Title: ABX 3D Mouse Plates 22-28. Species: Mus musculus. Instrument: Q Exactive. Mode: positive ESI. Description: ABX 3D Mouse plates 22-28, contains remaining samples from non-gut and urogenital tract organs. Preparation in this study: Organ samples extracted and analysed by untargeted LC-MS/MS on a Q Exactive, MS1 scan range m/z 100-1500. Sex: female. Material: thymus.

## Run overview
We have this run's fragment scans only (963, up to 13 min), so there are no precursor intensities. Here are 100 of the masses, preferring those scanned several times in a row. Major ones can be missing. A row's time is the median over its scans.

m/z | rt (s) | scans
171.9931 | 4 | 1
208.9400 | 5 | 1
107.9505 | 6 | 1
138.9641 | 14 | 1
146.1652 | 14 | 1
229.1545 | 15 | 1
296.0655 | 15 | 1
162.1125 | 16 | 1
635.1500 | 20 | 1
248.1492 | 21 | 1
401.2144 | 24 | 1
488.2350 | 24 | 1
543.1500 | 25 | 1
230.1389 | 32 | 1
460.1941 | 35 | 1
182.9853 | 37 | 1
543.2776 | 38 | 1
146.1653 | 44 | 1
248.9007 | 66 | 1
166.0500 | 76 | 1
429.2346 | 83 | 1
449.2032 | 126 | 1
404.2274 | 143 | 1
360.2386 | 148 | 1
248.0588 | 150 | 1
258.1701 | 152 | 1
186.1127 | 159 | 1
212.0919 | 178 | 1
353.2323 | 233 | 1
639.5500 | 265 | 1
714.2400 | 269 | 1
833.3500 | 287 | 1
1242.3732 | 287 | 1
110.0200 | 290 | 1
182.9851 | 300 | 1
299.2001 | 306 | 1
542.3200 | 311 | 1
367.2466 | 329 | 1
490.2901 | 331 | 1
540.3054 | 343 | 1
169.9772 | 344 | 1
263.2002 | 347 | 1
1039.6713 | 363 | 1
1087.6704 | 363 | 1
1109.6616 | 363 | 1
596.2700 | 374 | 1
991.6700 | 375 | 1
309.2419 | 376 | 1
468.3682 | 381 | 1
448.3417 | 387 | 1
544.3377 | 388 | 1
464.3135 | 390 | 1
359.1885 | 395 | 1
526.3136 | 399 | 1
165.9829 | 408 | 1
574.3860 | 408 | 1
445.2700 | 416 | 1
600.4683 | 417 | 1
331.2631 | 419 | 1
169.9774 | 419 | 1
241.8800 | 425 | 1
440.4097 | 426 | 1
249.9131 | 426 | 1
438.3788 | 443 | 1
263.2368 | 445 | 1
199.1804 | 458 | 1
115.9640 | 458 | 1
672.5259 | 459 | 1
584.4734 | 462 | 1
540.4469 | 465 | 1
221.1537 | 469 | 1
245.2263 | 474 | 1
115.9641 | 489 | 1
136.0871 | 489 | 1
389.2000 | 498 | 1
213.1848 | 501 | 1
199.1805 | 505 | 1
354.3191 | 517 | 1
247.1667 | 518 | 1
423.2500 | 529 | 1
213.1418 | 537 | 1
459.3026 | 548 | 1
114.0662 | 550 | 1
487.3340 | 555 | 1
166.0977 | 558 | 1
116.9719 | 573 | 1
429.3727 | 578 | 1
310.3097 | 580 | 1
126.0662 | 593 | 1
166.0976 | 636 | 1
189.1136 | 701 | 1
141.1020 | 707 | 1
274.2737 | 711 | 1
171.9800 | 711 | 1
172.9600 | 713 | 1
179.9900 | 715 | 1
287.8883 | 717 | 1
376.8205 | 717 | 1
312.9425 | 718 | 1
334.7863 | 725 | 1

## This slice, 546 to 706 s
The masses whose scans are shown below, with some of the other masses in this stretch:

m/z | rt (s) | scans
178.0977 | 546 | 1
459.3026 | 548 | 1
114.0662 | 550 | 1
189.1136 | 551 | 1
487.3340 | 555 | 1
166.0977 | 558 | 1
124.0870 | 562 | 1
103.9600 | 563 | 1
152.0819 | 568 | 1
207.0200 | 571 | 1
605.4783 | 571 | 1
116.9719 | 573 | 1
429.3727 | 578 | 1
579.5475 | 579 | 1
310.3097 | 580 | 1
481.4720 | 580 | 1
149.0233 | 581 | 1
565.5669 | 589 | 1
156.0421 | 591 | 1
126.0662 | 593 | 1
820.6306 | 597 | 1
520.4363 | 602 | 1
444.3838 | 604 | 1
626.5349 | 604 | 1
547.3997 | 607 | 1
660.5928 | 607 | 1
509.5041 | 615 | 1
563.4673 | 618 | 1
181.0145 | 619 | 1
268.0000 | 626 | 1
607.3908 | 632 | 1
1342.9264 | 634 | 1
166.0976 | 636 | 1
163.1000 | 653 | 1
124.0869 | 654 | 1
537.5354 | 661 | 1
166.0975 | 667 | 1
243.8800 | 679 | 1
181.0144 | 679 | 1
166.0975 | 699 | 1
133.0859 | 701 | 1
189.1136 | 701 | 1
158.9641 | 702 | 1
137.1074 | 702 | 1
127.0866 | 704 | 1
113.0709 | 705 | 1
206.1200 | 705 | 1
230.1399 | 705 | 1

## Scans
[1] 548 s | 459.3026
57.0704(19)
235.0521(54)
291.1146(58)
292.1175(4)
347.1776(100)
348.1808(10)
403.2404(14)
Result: C28H44O3P+; most likely C28H43O3P as [M+H]+. No structure assigned. Likely class: Benzene and substituted derivatives.
Ranked candidates for C28H43O3P [M+H]+:
  49% bis(2,4-ditert-butylphenyl) hydrogen phosphite, CC(C)(C)c1ccc(OP(O)Oc2ccc(C(C)(C)C)cc2C(C)(C)C)c(C(C)(C)C)c1
  3% bis(3,5-ditert-butylphenyl) hydrogen phosphite, CC(C)(C)c1cc(OP(O)Oc2cc(C(C)(C)C)cc(C(C)(C)C)c2)cc(C(C)(C)C)c1
  3% bis(3,4-ditert-butylphenyl) hydrogen phosphite, CC(C)(C)c1ccc(OP(O)Oc2ccc(C(C)(C)C)c(C(C)(C)C)c2)cc1C(C)(C)C
  45% other
Annotated peaks:
  57.0704: C4H9+
  235.0521: C12H12O3P+
  291.1146: C16H20O3P+ loss of C12H24
  347.1776: C20H28O3P+ loss of C8H16
  403.2404: C24H36O3P+ loss of C4H8

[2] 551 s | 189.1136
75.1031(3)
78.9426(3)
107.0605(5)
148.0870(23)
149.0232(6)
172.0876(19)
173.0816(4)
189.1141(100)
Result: Ion formula C10H13N4+; adduct and structure open.
Annotated peaks:
  107.0605: C6H7N2+ loss of C4H6N2
  148.0870: C8H10N3+ loss of C2H3N
  172.0876: C10H10N3+ loss of NH3
  173.0816: C9H9N4+ loss of CH4
  189.1141: precursor

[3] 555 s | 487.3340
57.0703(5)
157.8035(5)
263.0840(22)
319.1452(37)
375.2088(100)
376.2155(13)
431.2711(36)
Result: C30H48O3P+; most likely C30H47O3P as [M+H]+. No structure assigned.
Ranked candidates for C30H47O3P [M+H]+:
  8% CCP(=O)(Oc1ccc(C(C)(C)C)cc1C(C)(C)C)Oc1ccc(C(C)(C)C)cc1C(C)(C)C (in silico)
  6% bis(2,4-ditert-butyl-6-methylphenyl) hydrogen phosphite, Cc1cc(C(C)(C)C)cc(C(C)(C)C)c1OP(O)Oc1c(C)cc(C(C)(C)C)cc1C(C)(C)C
  4% bis(2,4-ditert-butylphenyl) ethyl phosphite, CCOP(Oc1ccc(C(C)(C)C)cc1C(C)(C)C)Oc1ccc(C(C)(C)C)cc1C(C)(C)C
  4% bis(2,6-ditert-butyl-4-methylphenyl) hydrogen phosphite, Cc1cc(C(C)(C)C)c(OP(O)Oc2c(C(C)(C)C)cc(C)cc2C(C)(C)C)c(C(C)(C)C)c1
  78% other
Annotated peaks:
  57.0703: C4H9+
  263.0840: C14H16O3P+
  319.1452: C18H24O3P+ loss of C12H24
  375.2088: C22H32O3P+ loss of C8H16
  376.2155: C22H33O3P+•
  431.2711: C26H40O3P+ loss of C4H8

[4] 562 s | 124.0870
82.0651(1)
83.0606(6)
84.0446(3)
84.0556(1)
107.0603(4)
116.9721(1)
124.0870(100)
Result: Ion formula C6H10N3+; adduct and structure open.
Annotated peaks:
  82.0651: C5H8N+ loss of CH2N2
  83.0606: C4H7N2+ loss of C2H3N
  84.0556: C3H6N3+ loss of C3H4
  107.0603: C6H7N2+ loss of NH3
  124.0870: precursor

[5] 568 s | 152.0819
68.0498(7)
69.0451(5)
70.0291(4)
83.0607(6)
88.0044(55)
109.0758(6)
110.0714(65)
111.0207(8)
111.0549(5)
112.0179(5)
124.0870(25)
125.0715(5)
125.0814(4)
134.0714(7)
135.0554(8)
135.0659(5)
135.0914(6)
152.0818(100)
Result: Ion formula C7H10N3O+; adduct and structure open.
Annotated peaks:
  68.0498: C4H6N+ loss of C3H4N2O
  69.0451: C3H5N2+ loss of C4H5NO
  70.0291: C3H4NO+ loss of C4H6N2
  83.0607: C4H7N2+ loss of C3H3NO
  109.0758: C6H9N2+ loss of HNCO
  110.0714: C5H8N3+ loss of C2H2O
  111.0549: C5H7N2O+ loss of C2H3N
  124.0870: C6H10N3+ loss of CO
  125.0715: C6H9N2O+ loss of HCN
  134.0714: C7H8N3+ loss of H2O
  135.0554: C7H7N2O+ loss of NH3
  152.0818: precursor

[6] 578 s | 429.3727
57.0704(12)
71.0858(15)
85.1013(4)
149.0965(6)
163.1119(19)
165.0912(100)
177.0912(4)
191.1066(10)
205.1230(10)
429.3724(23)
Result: Ion formula C29H49O2+; adduct and structure open.
Annotated peaks:
  57.0704: C4H9+
  71.0858: C5H11+
  85.1013: C6H13+
  149.0965: C10H13O+
  163.1119: C11H15O+
  165.0912: C10H13O2+
  177.0912: C11H13O2+
  191.1066: C12H15O2+
  205.1230: C13H17O2+
  429.3724: precursor

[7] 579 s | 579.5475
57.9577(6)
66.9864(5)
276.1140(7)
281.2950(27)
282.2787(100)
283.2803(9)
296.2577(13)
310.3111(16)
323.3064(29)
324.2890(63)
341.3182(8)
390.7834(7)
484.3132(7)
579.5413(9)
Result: C36H71N2O3+; most likely C36H70N2O3 as [M+H]+. No structure assigned. Likely class: Fatty Acyls.
Ranked candidates for C36H70N2O3 [M+H]+:
  22% CCCCCCCCCCCCCCCC(=O)NCCN(C(C)=O)C(=O)CCCCCCCCCCCCCCC (in silico)
  78% other
Annotated peaks:
  281.2950: C18H37N2+
  282.2787: C18H36NO+
  296.2577: C18H34NO2+
  310.3111: C20H40NO+
  323.3064: C20H39N2O+
  324.2890: C20H38NO2+
  341.3182: C20H41N2O2+
  579.5413: precursor

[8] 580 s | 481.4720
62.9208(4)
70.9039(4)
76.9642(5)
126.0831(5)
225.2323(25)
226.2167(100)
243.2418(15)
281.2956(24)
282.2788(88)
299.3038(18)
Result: C30H61N2O2+; most likely C30H60N2O2 as [M+H]+. No structure assigned.
Ranked candidates for C30H60N2O2 [M+H]+:
  18% CCCCCCCCCCCCCCCC(=O)NCCNC(=O)CCCCCCCCCCC (in silico)
  82% other
Annotated peaks:
  225.2323: C14H29N2+
  226.2167: C14H28NO+
  281.2956: C18H37N2+
  282.2788: C18H36NO+ loss of C12H25NO

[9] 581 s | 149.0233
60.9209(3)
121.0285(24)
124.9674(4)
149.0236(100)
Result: Ion formula C8H5O3+; adduct and structure open.
Annotated peaks:
  121.0285: C7H5O2+ loss of CO
  149.0236: precursor

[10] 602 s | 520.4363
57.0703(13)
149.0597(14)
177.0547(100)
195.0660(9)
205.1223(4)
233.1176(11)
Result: C32H58NO4+; most likely C32H54O4 as [M+NH4]+. No structure assigned.
Annotated peaks:
  57.0703: C4H9+
  149.0597: C9H9O2+
  177.0547: C10H9O3+
  195.0660: C10H11O4+
  205.1223: C13H17O2+
  233.1176: C14H17O3+

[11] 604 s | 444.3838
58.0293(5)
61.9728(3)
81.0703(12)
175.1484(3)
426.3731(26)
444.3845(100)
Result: Ion formula C29H50NO2+; adduct and structure open.
Annotated peaks:
  58.0293: C2H4NO+
  81.0703: C6H9+
  175.1484: C13H19+
  426.3731: C29H48NO+ loss of H2O
  444.3845: precursor

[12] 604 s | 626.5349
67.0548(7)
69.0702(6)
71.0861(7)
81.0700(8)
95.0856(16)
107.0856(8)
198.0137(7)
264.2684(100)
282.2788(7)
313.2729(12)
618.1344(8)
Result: Tentative composition C37H72NO6+. Another ion of the same compound would help confirm this.
Annotated peaks:
  67.0548: C5H7+
  69.0702: C5H9+
  71.0861: C5H11+
  81.0700: C6H9+
  95.0856: C7H11+
  107.0856: C8H11+
  264.2684: C18H34N+
  282.2788: C18H36NO+
  313.2729: C19H37O3+

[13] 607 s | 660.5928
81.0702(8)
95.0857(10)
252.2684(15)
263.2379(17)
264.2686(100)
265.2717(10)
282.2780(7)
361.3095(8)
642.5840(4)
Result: C42H78NO4+; most likely C42H77NO4 as [M+H]+. No structure assigned.
Annotated peaks:
  81.0702: C6H9+
  95.0857: C7H11+
  252.2684: C17H34N+
  263.2379: C18H31O+
  264.2686: C18H34N+
  282.2780: C18H36NO+
  361.3095: C24H41O2+
  642.5840: C42H76NO3+ loss of H2O

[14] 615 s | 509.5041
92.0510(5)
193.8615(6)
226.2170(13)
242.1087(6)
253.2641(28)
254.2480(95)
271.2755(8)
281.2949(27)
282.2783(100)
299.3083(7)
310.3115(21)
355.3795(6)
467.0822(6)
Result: C32H65N2O2+; most likely C32H64N2O2 as [M+H]+. No structure assigned.
Ranked candidates for C32H64N2O2 [M+H]+:
  50% N-[2-(tetradecanoylamino)ethyl]hexadecanamide, CCCCCCCCCCCCCCCC(=O)NCCNC(=O)CCCCCCCCCCCCC
  50% other
Annotated peaks:
  226.2170: C14H28NO+
  253.2641: C16H33N2+
  254.2480: C16H32NO+
  271.2755: C16H35N2O+
  281.2949: C18H37N2+
  282.2783: C18H36NO+
  310.3115: C20H40NO+ loss of C12H25NO

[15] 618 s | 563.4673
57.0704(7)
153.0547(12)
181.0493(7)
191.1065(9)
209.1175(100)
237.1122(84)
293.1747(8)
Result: Ion formula C35H63O5+; adduct and structure open.
Annotated peaks:
  57.0704: C4H9+
  153.0547: C8H9O3+
  181.0493: C9H9O4+
  191.1065: C12H15O2+
  209.1175: C12H17O3+
  237.1122: C13H17O4+
  293.1747: C17H25O4+

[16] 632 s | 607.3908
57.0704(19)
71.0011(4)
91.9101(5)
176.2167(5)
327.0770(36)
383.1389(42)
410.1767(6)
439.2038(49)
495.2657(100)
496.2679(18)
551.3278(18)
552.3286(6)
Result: C38H56O4P+; most likely C38H55O4P as [M+H]+. No structure assigned. Likely class: Organic phosphoric acids and derivatives.
Ranked candidates for C38H55O4P [M+H]+:
  15% CC(C)(C)c1ccc(OP(=O)(Oc2ccc(C(C)(C)C)cc2C(C)(C)C)Oc2ccc(C(C)(C)C)cc2C(C)(C)C)cc1 (in silico)
  14% (2-tert-butylphenyl) bis(2,4-ditert-butylphenyl) phosphate, CC(C)(C)c1ccc(OP(=O)(Oc2ccccc2C(C)(C)C)Oc2ccc(C(C)(C)C)cc2C(C)(C)C)c(C(C)(C)C)c1
  71% other
Annotated peaks:
  57.0704: C4H9+
  327.0770: C18H16O4P+
  439.2038: C26H32O4P+ loss of C12H24
  495.2657: C30H40O4P+ loss of C8H16
  551.3278: C34H48O4P+ loss of C4H8

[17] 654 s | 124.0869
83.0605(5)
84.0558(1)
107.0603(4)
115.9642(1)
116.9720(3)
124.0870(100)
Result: Ion formula C6H10N3+; adduct and structure open.
Annotated peaks:
  83.0605: C4H7N2+ loss of C2H3N
  84.0558: C3H6N3+ loss of C3H4
  107.0603: C6H7N2+ loss of NH3
  124.0870: precursor

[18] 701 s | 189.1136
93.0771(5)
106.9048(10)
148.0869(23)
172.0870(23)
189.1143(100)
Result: Ion formula C10H13N4+; adduct and structure open. May be an in-source fragment.
Annotated peaks:
  148.0869: C8H10N3+ loss of C2H3N
  172.0870: C10H10N3+ loss of NH3
  189.1143: precursor

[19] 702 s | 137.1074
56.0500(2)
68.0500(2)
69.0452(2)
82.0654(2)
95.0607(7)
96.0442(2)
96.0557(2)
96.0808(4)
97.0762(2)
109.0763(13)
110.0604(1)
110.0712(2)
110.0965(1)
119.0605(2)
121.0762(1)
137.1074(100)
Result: Ion formula C8H13N2+; adduct and structure open.
Annotated peaks:
  56.0500: C3H6N+ loss of C5H7N
  68.0500: C4H6N+ loss of C4H7N
  69.0452: C3H5N2+ loss of C5H8
  82.0654: C5H8N+ loss of C3H5N
  95.0607: C5H7N2+ loss of C3H6
  96.0808: C6H10N+ loss of C2H3N
  97.0762: C5H9N2+ loss of C3H4
  109.0763: C6H9N2+ loss of C2H4
  110.0965: C7H12N+ loss of HCN
  121.0762: C7H9N2+ loss of CH4
  137.1074: precursor

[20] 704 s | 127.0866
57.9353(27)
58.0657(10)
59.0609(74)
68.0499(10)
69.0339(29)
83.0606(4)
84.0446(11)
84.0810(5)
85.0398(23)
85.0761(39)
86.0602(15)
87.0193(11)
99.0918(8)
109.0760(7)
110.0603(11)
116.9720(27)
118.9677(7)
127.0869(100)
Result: C6H11N2O+; most likely C6H10N2O as [M+H]+. No structure assigned.
Ranked candidates for C6H10N2O [M+H]+:
  45% 2,4-dimethyl-4,5-dihydro-1H-pyrimidin-6-one, CC1=NC(C)CC(=O)N1
  6% 2-methyl-1,4,5,6-tetrahydro-1,3-diazepin-7-one, CC1=NCCCC(=O)N1
  49% other
Annotated peaks:
  58.0657: C3H8N+ loss of C3H3NO
  59.0609: C2H7N2+ loss of C4H4O
  68.0499: C4H6N+ loss of C2H5NO
  69.0339: C4H5O+ loss of C2H6N2
  83.0606: C4H7N2+ loss of C2H4O
  84.0446: C4H6NO+ loss of C2H5N
  84.0810: C5H10N+ loss of HNCO
  85.0398: C3H5N2O+ loss of C3H6
  85.0761: C4H9N2+ loss of C2H2O
  86.0602: C4H8NO+ loss of C2H3N
  99.0918: C5H11N2+ loss of CO
  109.0760: C6H9N2+ loss of H2O
  110.0603: C6H8NO+ loss of NH3
  127.0869: precursor

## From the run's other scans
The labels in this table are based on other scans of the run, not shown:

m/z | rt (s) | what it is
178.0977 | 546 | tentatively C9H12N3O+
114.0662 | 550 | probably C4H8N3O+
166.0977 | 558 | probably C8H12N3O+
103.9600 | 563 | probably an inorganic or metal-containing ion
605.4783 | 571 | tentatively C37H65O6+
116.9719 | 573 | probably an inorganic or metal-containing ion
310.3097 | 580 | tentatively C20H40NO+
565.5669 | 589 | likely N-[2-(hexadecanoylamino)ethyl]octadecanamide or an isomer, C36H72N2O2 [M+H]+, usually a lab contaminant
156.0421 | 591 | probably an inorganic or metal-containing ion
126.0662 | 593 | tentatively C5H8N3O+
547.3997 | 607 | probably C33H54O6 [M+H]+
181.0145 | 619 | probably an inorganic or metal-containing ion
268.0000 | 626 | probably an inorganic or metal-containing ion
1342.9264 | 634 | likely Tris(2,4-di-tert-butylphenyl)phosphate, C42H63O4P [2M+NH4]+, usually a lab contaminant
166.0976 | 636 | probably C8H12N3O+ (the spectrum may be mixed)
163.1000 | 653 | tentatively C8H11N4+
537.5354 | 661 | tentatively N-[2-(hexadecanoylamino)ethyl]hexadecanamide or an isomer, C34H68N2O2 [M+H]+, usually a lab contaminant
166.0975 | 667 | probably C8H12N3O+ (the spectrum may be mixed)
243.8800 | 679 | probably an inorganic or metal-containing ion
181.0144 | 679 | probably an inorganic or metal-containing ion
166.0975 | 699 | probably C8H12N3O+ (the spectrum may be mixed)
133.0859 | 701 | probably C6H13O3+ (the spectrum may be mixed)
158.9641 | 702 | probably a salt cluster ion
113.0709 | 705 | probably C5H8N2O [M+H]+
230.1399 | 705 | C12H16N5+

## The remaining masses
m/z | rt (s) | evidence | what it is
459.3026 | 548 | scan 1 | probably C28H43O3P [M+H]+
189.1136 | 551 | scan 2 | C10H13N4+
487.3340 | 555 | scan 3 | probably C30H47O3P [M+H]+
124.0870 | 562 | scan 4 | C6H10N3+
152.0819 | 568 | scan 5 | C7H10N3O+
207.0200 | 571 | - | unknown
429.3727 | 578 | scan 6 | C29H49O2+
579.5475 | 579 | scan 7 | probably C36H70N2O3 [M+H]+
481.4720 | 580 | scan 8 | probably C30H60N2O2 [M+H]+
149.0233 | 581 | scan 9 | C8H5O3+
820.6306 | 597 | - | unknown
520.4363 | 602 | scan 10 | probably C32H54O4 [M+NH4]+
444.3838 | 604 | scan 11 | C29H50NO2+
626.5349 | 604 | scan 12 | tentatively C37H72NO6+
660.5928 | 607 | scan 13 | probably C42H77NO4 [M+H]+
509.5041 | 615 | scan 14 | probably C32H64N2O2 [M+H]+
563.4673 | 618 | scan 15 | C35H63O5+
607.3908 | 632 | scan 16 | probably C38H55O4P [M+H]+
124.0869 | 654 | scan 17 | C6H10N3+
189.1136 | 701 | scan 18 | C10H13N4+
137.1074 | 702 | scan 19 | C8H13N2+
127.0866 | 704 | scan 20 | probably C6H10N2O [M+H]+
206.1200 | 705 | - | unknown